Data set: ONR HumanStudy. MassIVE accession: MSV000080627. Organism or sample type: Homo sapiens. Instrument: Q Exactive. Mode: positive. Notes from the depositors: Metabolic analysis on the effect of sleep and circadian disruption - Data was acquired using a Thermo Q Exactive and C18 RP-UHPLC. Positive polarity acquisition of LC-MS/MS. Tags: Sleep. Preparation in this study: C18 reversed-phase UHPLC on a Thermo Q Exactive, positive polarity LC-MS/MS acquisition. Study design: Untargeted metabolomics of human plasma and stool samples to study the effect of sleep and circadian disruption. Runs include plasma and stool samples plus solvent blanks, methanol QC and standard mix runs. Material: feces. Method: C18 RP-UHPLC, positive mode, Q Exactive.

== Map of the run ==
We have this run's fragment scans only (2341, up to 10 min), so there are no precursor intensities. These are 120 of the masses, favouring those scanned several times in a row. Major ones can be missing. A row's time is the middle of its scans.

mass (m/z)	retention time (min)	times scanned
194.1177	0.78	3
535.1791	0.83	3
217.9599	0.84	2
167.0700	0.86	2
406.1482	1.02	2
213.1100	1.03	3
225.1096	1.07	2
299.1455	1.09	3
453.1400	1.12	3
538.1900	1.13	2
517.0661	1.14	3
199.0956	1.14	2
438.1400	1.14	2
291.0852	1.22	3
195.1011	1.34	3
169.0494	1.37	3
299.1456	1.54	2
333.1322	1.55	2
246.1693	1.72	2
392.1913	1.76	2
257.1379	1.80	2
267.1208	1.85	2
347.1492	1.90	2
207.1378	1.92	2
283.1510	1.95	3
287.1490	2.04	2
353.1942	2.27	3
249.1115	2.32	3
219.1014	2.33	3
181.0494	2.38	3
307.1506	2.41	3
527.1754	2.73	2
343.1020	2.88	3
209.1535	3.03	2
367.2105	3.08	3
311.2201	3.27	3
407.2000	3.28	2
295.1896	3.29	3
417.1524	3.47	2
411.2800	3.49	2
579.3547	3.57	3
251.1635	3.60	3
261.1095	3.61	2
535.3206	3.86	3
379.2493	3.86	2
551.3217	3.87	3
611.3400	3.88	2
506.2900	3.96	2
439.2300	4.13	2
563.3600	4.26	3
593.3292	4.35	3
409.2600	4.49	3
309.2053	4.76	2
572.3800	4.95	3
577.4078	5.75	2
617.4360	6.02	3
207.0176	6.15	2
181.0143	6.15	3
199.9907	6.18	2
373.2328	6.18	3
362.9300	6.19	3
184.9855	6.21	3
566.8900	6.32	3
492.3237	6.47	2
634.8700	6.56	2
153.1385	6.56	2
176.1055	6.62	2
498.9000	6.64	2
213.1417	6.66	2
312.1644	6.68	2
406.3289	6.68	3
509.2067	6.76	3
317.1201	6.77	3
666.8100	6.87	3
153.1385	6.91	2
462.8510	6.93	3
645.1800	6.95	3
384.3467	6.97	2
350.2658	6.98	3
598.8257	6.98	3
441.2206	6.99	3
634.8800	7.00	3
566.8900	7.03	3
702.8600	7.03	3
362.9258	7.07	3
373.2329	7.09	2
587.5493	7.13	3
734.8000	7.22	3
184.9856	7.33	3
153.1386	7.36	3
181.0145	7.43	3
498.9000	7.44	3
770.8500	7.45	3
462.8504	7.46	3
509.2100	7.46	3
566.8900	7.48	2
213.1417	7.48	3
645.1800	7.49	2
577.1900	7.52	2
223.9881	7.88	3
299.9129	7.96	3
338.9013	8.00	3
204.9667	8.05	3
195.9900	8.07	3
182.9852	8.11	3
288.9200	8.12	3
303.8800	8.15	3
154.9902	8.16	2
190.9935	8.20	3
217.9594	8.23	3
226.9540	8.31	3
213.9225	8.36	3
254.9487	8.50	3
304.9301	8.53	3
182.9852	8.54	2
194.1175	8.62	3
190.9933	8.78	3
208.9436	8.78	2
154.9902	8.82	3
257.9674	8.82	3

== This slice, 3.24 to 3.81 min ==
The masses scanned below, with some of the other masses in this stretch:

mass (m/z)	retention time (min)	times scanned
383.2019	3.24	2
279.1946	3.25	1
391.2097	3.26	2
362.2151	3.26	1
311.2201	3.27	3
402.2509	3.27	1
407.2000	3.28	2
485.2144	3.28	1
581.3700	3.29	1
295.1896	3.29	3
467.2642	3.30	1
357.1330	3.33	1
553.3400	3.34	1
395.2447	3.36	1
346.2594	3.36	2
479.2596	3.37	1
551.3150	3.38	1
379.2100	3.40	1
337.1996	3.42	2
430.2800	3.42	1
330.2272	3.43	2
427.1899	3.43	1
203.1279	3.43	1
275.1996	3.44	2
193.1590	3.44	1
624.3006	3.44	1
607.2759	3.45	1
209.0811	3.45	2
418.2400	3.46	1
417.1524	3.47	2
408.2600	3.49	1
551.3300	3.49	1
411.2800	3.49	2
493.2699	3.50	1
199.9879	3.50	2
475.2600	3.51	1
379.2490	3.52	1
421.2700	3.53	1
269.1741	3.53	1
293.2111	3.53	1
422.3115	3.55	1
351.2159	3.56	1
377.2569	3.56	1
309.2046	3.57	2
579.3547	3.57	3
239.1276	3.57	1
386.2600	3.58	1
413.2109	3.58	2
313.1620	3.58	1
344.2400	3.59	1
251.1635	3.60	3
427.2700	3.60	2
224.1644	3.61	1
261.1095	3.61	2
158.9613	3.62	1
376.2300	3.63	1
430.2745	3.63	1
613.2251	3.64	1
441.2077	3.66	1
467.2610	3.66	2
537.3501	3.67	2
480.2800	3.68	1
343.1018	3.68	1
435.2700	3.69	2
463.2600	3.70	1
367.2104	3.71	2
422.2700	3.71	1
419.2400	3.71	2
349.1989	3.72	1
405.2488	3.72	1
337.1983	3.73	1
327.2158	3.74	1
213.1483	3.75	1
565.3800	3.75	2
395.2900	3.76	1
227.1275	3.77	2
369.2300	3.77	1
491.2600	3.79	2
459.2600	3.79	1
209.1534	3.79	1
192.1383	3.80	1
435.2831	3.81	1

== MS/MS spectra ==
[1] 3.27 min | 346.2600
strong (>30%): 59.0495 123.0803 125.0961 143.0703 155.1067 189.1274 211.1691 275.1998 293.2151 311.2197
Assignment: Small ions: 59.0495 C3H7O+. Ranked ion formulas (unconfirmed): C18H36NO5+, score 0.19.

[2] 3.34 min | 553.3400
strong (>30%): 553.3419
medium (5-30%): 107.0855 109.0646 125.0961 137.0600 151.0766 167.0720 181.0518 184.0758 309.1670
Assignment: Small ions: 107.0855 C8H11+.

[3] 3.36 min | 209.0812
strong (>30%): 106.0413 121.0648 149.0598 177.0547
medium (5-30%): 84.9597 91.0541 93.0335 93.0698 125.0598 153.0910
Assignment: The ion is C11H13O4+. Estimated probability 1.00.
Fragment ions:
- 91.0541 C7H7+
- 93.0335 C6H5O+
- 93.0698 C7H9+
- 121.0648 C8H9O+ loss of C3H4O3
- 125.0598 C7H9O2+ loss of C4H4O2
- 149.0598 C9H9O2+ loss of C2H4O2
- 153.0910 C9H13O2+ loss of C2O2
- 177.0547 C10H9O3+ loss of CH4O

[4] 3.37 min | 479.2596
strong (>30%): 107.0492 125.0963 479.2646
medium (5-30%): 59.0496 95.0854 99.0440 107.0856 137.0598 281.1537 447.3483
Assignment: Best ion formula, uncertain: C26H39O8+. A better scan would help confirm this. Estimated probability 0.75.
Fragment ions:
- 59.0496 C3H7O+
- 95.0854 C7H11+
- 99.0440 C5H7O2+
- 107.0492 C7H7O+
- 107.0856 C8H11+
- 137.0598 C8H9O2+
- 479.2646 precursor

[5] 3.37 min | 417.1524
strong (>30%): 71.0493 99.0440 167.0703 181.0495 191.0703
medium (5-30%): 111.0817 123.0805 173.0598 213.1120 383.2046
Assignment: The ion is C22H25O8+. Estimated probability 0.96.
Fragment ions:
- 71.0493 C4H7O+
- 99.0440 C5H7O2+
- 111.0817 C7H11O+
- 167.0703 C9H11O3+
- 173.0598 C11H9O2+
- 181.0495 C9H9O4+
- 191.0703 C11H11O3+
- 213.1120 C11H17O4+

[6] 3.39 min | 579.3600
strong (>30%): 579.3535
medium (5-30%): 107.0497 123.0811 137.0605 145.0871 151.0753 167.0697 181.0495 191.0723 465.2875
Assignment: Unknown.

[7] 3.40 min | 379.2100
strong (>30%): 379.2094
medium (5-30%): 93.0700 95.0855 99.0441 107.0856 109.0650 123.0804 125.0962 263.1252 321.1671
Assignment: Likely formula C21H30O6 ([M+H]+, ion C21H31O6+). Estimated probability 0.74.
Fragment ions:
- 93.0700 C7H9+
- 95.0855 C7H11+
- 99.0441 C5H7O2+
- 107.0856 C8H11+
- 109.0650 C7H9O+
- 263.1252 C15H19O4+
- 321.1671 C18H25O5+ loss of C3H6O
- 379.2094 precursor

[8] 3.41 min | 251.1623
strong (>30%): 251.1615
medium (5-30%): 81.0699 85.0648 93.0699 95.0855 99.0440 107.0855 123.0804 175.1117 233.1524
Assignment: Likely formula C15H22O3 ([M+H]+, ion C15H23O3+). Estimated probability 0.77.
Fragment ions:
- 81.0699 C6H9+
- 85.0648 C5H9O+
- 93.0699 C7H9+
- 95.0855 C7H11+
- 99.0440 C5H7O2+
- 107.0855 C8H11+
- 175.1117 C12H15O+ loss of C3H8O2
- 233.1524 C15H21O2+ loss of H2O
- 251.1615 precursor

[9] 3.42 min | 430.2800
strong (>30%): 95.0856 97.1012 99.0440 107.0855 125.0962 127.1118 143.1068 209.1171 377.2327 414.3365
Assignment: The ion is C22H40NO7+. Estimated probability 0.98.
Fragment ions:
- 95.0856 C7H11+
- 97.1012 C7H13+
- 99.0440 C5H7O2+
- 107.0855 C8H11+
- 127.1118 C8H15O+
- 143.1068 C8H15O2+
- 209.1171 C12H17O3+
- 377.2327 C22H33O5+ loss of 2 H2O + NH3

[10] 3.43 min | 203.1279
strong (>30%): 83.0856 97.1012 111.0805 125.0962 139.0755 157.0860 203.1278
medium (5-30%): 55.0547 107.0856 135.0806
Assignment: The ion is C10H19O4+. Estimated probability 1.00.
Fragment ions:
- 55.0547 C4H7+
- 83.0856 C6H11+
- 97.1012 C7H13+
- 107.0856 C8H11+
- 111.0805 C7H11O+ loss of C3H8O3
- 139.0755 C8H11O2+
- 157.0860 C8H13O3+ loss of C2H6O
- 203.1278 precursor

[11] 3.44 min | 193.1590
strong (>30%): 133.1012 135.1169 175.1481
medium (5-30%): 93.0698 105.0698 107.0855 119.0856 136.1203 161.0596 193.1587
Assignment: The ion is C13H21O+. Estimated probability 1.00.
Fragment ions:
- 93.0698 C7H9+
- 105.0698 C8H9+ loss of C5H12O
- 107.0855 C8H11+ loss of C5H10O
- 119.0856 C9H11+ loss of C4H10O
- 133.1012 C10H13+ loss of C3H8O
- 135.1169 C10H15+ loss of C3H6O
- 175.1481 C13H19+ loss of H2O
- 193.1587 precursor

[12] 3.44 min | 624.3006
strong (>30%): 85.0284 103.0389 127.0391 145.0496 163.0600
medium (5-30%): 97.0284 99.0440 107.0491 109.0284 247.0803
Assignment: Likely formula C31H42O12 ([M+NH4]+, ion C31H46NO12+). Estimated probability 0.97.
Candidates for C31H42O12 [M+NH4]+, with the chance of each:
- CC(O)(CC(=O)O)CC(=O)OCC1OC(OC(CCCCc2ccc(O)cc2)CCc2ccc(O)cc2)C(O)C(O)C1O (in silico) (0.15)
- not listed (0.85)
Fragment ions:
- 85.0284 C4H5O2+
- 97.0284 C5H5O2+
- 99.0440 C5H7O2+
- 103.0389 C4H7O3+
- 107.0491 C7H7O+
- 109.0284 C6H5O2+
- 127.0391 C6H7O3+
- 145.0496 C6H9O4+
- 163.0600 C6H11O5+
- 247.0803 C10H15O7+

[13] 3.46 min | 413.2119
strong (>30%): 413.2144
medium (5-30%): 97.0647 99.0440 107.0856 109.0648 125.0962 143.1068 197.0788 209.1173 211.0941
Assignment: Likely formula C19H34O8 ([M+Na]+, ion C19H34NaO8+). A better scan would help confirm this. Estimated probability 0.76.
Fragment ions:
- 97.0647 C6H9O+
- 99.0440 C5H7O2+
- 107.0856 C8H11+
- 109.0648 C7H9O+
- 143.1068 C8H15O2+
- 197.0788 C8H14NaO4+
- 209.1173 C12H17O3+
- 211.0941 C9H16NaO4+
- 413.2144 precursor

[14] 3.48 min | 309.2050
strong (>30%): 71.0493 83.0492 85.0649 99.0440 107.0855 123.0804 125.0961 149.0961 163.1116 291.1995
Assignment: The ion is C18H29O4+. Estimated probability 1.00.
Fragment ions:
- 71.0493 C4H7O+
- 83.0492 C5H7O+
- 85.0649 C5H9O+
- 99.0440 C5H7O2+
- 107.0855 C8H11+
- 163.1116 C11H15O+

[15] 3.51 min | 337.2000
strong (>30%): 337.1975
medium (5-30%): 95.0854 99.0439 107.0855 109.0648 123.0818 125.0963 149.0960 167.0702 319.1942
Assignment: Best ion formula, uncertain: C19H29O5+. Another ion of the same compound would help confirm this. Estimated probability 0.71.
Fragment ions:
- 95.0854 C7H11+
- 99.0439 C5H7O2+
- 107.0855 C8H11+
- 109.0648 C7H9O+
- 167.0702 C9H11O3+
- 337.1975 precursor

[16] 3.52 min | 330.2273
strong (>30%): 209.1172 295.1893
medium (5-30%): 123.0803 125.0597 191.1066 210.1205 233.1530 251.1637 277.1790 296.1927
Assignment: Likely formula C17H28O5 ([M+NH4]+, ion C17H32NO5+). Much of the strong signal is not assigned to this ion.

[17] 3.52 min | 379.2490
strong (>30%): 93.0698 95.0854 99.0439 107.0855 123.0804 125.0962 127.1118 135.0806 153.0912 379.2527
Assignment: Likely formula C22H34O5 ([M+H]+, ion C22H35O5+). Estimated probability 0.82.
Fragment ions:
- 93.0698 C7H9+
- 95.0854 C7H11+
- 99.0439 C5H7O2+
- 107.0855 C8H11+
- 127.1118 C8H15O+
- 153.0912 C9H13O2+

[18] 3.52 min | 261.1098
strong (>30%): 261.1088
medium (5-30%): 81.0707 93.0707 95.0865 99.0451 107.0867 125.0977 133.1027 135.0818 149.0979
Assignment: Best ion formula, uncertain: C13H18NaO4+. The call may need more than this one scan. Estimated probability 0.58.
Fragment ions:
- 81.0707 C6H9+
- 93.0707 C7H9+
- 95.0865 C7H11+
- 99.0451 C5H7O2+
- 107.0867 C8H11+
- 261.1088 precursor

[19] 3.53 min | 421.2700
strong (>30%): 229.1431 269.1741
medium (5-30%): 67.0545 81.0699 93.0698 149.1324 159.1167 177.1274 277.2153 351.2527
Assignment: Small ions: 159.1167 C12H15+, 149.1324 C11H17+, 93.0698 C7H9+, 81.0699 C6H9+, 67.0545 C5H7+. Ranked ion formulas (unconfirmed): C21H42O6P+, score 0.38; C23H37N2O5+, score 0.18.

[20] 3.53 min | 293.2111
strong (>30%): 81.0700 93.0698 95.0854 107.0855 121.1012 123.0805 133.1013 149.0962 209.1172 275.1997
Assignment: The ion is C18H29O3+. Estimated probability 1.00. Likely class: Fatty Acyls.
Fragment ions:
- 81.0700 C6H9+
- 93.0698 C7H9+
- 95.0854 C7H11+
- 107.0855 C8H11+
- 133.1013 C10H13+
- 209.1172 C12H17O3+ loss of C6H12
- 275.1997 C18H27O2+ loss of H2O

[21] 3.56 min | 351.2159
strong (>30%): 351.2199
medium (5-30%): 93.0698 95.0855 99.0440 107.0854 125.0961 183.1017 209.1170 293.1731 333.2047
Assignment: The ion is C20H31O5+. Estimated probability 1.00.
Fragment ions:
- 93.0698 C7H9+
- 95.0855 C7H11+
- 99.0440 C5H7O2+
- 107.0854 C8H11+
- 183.1017 C10H15O3+
- 209.1170 C12H17O3+
- 293.1731 C17H25O4+ loss of C3H6O
- 333.2047 C20H29O4+ loss of H2O
- 351.2199 precursor

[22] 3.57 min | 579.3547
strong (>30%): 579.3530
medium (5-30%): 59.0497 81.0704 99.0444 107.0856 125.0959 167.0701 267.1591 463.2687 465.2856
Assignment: Small ions: 107.0856 C8H11+, 81.0704 C6H9+, 59.0497 C3H7O+. Ranked ion formulas (unconfirmed): C32H51O9+, score 0.11.

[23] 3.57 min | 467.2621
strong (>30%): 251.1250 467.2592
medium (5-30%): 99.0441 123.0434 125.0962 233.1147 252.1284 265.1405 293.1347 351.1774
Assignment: No confident match or formula.

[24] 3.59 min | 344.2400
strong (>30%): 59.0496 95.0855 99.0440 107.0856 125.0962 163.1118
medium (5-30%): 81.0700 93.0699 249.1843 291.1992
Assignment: Likely formula C18H30O5 ([M+NH4]+, ion C18H34NO5+). Estimated probability 0.95.
Fragment ions:
- 59.0496 C3H7O+
- 81.0700 C6H9+
- 93.0699 C7H9+
- 95.0855 C7H11+
- 99.0440 C5H7O2+
- 107.0856 C8H11+
- 163.1118 C11H15O+
- 249.1843 C16H25O2+

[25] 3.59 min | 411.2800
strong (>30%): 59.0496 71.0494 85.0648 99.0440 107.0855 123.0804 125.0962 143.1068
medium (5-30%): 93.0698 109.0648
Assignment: Small ions: 107.0855 C8H11+, 93.0698 C7H9+, 59.0496 C3H7O+.

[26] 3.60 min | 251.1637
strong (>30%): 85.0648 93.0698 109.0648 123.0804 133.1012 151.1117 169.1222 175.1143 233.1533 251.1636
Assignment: The ion is C15H23O3+. Estimated probability 1.00.
Fragment ions:
- 85.0648 C5H9O+
- 93.0698 C7H9+
- 109.0648 C7H9O+
- 133.1012 C10H13+
- 151.1117 C10H15O+
- 169.1222 C10H17O2+ loss of C5H6O
- 233.1533 C15H21O2+ loss of H2O
- 251.1636 precursor

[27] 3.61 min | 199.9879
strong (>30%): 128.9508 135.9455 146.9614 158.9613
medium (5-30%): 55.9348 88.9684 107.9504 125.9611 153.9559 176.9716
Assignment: Likely inorganic or metal-containing ion. Estimated probability 0.80.

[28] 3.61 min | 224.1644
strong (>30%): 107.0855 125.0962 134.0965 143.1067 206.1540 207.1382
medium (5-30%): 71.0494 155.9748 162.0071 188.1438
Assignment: The ion is C13H22NO2+. Estimated probability 1.00.
Fragment ions:
- 71.0494 C4H7O+
- 107.0855 C8H11+
- 134.0965 C9H12N+ loss of C4H10O2
- 143.1067 C8H15O2+ loss of C5H7N
- 188.1438 C13H18N+ loss of 2 H2O
- 206.1540 C13H20NO+ loss of H2O
- 207.1382 C13H19O2+ loss of NH3

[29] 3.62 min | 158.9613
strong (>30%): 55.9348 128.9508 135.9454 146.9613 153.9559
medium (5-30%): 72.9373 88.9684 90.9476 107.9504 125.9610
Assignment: Likely salt cluster ion. Estimated probability 0.80.

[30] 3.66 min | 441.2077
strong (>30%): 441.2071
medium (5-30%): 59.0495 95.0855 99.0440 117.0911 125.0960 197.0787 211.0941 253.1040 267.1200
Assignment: Likely formula C20H34O9 ([M+Na]+, ion C20H34NaO9+). Estimated probability 0.94.
Fragment ions:
- 59.0495 C3H7O+
- 95.0855 C7H11+
- 99.0440 C5H7O2+
- 117.0911 C6H13O2+
- 197.0787 C8H14NaO4+
- 211.0941 C9H16NaO4+
- 253.1040 C11H18NaO5+
- 441.2071 precursor

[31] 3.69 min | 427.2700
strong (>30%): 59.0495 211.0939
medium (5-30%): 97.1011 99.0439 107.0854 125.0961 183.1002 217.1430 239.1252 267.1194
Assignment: Small ions: 107.0854 C8H11+, 97.1011 C7H13+, 59.0495 C3H7O+.

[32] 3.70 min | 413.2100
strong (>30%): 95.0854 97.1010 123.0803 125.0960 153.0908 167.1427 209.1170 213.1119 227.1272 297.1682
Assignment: Small ions: 97.1010 C7H13+. Ranked ion formulas (unconfirmed): C20H33N2O5S+, score 0.13.

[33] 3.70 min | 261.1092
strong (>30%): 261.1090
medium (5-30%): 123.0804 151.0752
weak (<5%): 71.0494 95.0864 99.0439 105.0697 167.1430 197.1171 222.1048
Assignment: Likely formula C13H18O4 ([M+Na]+, ion C13H18NaO4+). Another ion of the same compound would help confirm this. Estimated probability 0.86.
Fragment ions:
- 71.0494 C4H7O+
- 95.0864 C7H11+
- 99.0439 C5H7O2+
- 105.0697 C8H9+
- 151.0752 C9H11O2+
- 197.1171 C11H17O3+ loss of C2HNaO
- 261.1090 precursor

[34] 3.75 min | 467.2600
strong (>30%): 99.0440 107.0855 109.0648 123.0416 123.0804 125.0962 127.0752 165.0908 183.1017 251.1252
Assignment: Small ions: 107.0855 C8H11+. Ranked ion formulas (unconfirmed): C20H39N2O10+, score 0.13; C23H40NaO8+, score 0.12.

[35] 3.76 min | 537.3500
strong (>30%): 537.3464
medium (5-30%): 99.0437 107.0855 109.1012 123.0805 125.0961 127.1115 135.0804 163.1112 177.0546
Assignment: Small ions: 109.1012 C8H13+, 107.0855 C8H11+.

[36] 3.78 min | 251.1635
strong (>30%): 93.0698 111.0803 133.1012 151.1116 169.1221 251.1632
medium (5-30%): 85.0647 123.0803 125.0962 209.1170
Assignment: The ion is C15H23O3+. Estimated probability 1.00.
Fragment ions:
- 85.0647 C5H9O+
- 93.0698 C7H9+
- 111.0803 C7H11O+
- 133.1012 C10H13+
- 151.1116 C10H15O+
- 169.1221 C10H17O2+ loss of C5H6O
- 209.1170 C12H17O3+ loss of C3H6
- 251.1632 precursor

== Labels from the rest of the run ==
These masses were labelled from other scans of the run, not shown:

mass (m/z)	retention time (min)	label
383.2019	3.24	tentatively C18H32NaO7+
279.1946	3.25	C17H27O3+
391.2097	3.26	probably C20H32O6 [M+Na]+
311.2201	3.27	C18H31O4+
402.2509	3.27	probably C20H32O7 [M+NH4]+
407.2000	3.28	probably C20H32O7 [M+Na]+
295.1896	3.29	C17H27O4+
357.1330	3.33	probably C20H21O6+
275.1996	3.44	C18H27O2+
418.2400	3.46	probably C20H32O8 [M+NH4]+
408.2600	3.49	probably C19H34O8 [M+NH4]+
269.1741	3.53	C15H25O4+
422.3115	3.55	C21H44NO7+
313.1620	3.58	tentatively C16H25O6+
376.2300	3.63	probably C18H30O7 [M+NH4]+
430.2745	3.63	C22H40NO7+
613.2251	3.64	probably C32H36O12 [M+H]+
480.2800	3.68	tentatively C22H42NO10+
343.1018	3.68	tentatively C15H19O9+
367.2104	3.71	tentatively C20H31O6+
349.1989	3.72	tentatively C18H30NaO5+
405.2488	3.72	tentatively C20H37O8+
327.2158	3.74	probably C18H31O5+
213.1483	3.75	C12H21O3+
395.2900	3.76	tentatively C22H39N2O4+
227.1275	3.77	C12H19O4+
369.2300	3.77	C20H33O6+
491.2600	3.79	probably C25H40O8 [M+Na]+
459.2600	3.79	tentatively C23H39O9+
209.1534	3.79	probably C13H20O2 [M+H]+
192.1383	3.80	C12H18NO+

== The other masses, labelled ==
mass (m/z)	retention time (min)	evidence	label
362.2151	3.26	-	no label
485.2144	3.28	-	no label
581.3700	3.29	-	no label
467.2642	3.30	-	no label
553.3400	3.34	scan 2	no label
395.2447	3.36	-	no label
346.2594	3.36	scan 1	no label
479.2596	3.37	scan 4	tentatively C26H39O8+
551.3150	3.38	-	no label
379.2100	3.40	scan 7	probably C21H30O6 [M+H]+
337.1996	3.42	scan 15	tentatively C19H29O5+
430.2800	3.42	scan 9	C22H40NO7+
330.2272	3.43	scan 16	probably C17H28O5 [M+NH4]+ (the spectrum may be mixed)
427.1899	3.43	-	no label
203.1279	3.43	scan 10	C10H19O4+
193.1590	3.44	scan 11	C13H21O+
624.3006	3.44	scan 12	probably C31H42O12 [M+NH4]+
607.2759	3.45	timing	probably [M+H]+ of the molecule that gives 624.3006 (C31H42O12)
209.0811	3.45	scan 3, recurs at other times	C11H13O4+ (perhaps background, or a peak's tail)
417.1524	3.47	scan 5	C22H25O8+
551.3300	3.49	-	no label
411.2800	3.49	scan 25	no label
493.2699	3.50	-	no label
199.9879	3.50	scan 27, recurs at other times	probably an inorganic or metal-containing ion (perhaps background, or a peak's tail)
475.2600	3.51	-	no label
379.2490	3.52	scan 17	probably C22H34O5 [M+H]+
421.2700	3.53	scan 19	no label
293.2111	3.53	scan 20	C18H29O3+
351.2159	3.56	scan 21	C20H31O5+
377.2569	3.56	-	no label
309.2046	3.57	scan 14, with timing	probably [M+H-H2O]+ of the molecule that gives 344.2400 (C18H30O5)
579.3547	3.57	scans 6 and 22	no label
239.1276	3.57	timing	probably [M+H]+ of the molecule that gives 261.1095 (C13H18O4)
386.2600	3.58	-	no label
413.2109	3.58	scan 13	probably C19H34O8 [M+Na]+
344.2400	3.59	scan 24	probably C18H30O5 [M+NH4]+
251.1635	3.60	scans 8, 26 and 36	probably C15H22O3 [M+H]+
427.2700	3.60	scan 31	no label
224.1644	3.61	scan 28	C13H22NO2+
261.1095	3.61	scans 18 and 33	probably C13H18O4 [M+Na]+
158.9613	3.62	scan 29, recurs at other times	probably a salt cluster ion (perhaps background, or a peak's tail)
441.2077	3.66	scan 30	probably C20H34O9 [M+Na]+
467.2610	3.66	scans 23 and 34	no label
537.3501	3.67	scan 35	no label
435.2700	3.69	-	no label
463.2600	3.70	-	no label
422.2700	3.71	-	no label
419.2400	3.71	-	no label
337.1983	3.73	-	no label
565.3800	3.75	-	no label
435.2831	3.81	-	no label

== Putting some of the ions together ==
- At 3.44 min, 2 masses probably come from one molecule, C31H42O12: 624.3006 [M+NH4]+ and 607.2759 [M+H]+.
- At 3.59 min, 2 masses probably come from one molecule, C18H30O5: 344.2400 [M+NH4]+ and 309.2046 [M+H-H2O]+.
- At 3.61 min, 2 masses probably come from one molecule, C13H18O4: 261.1095 [M+Na]+ and 239.1276 [M+H]+.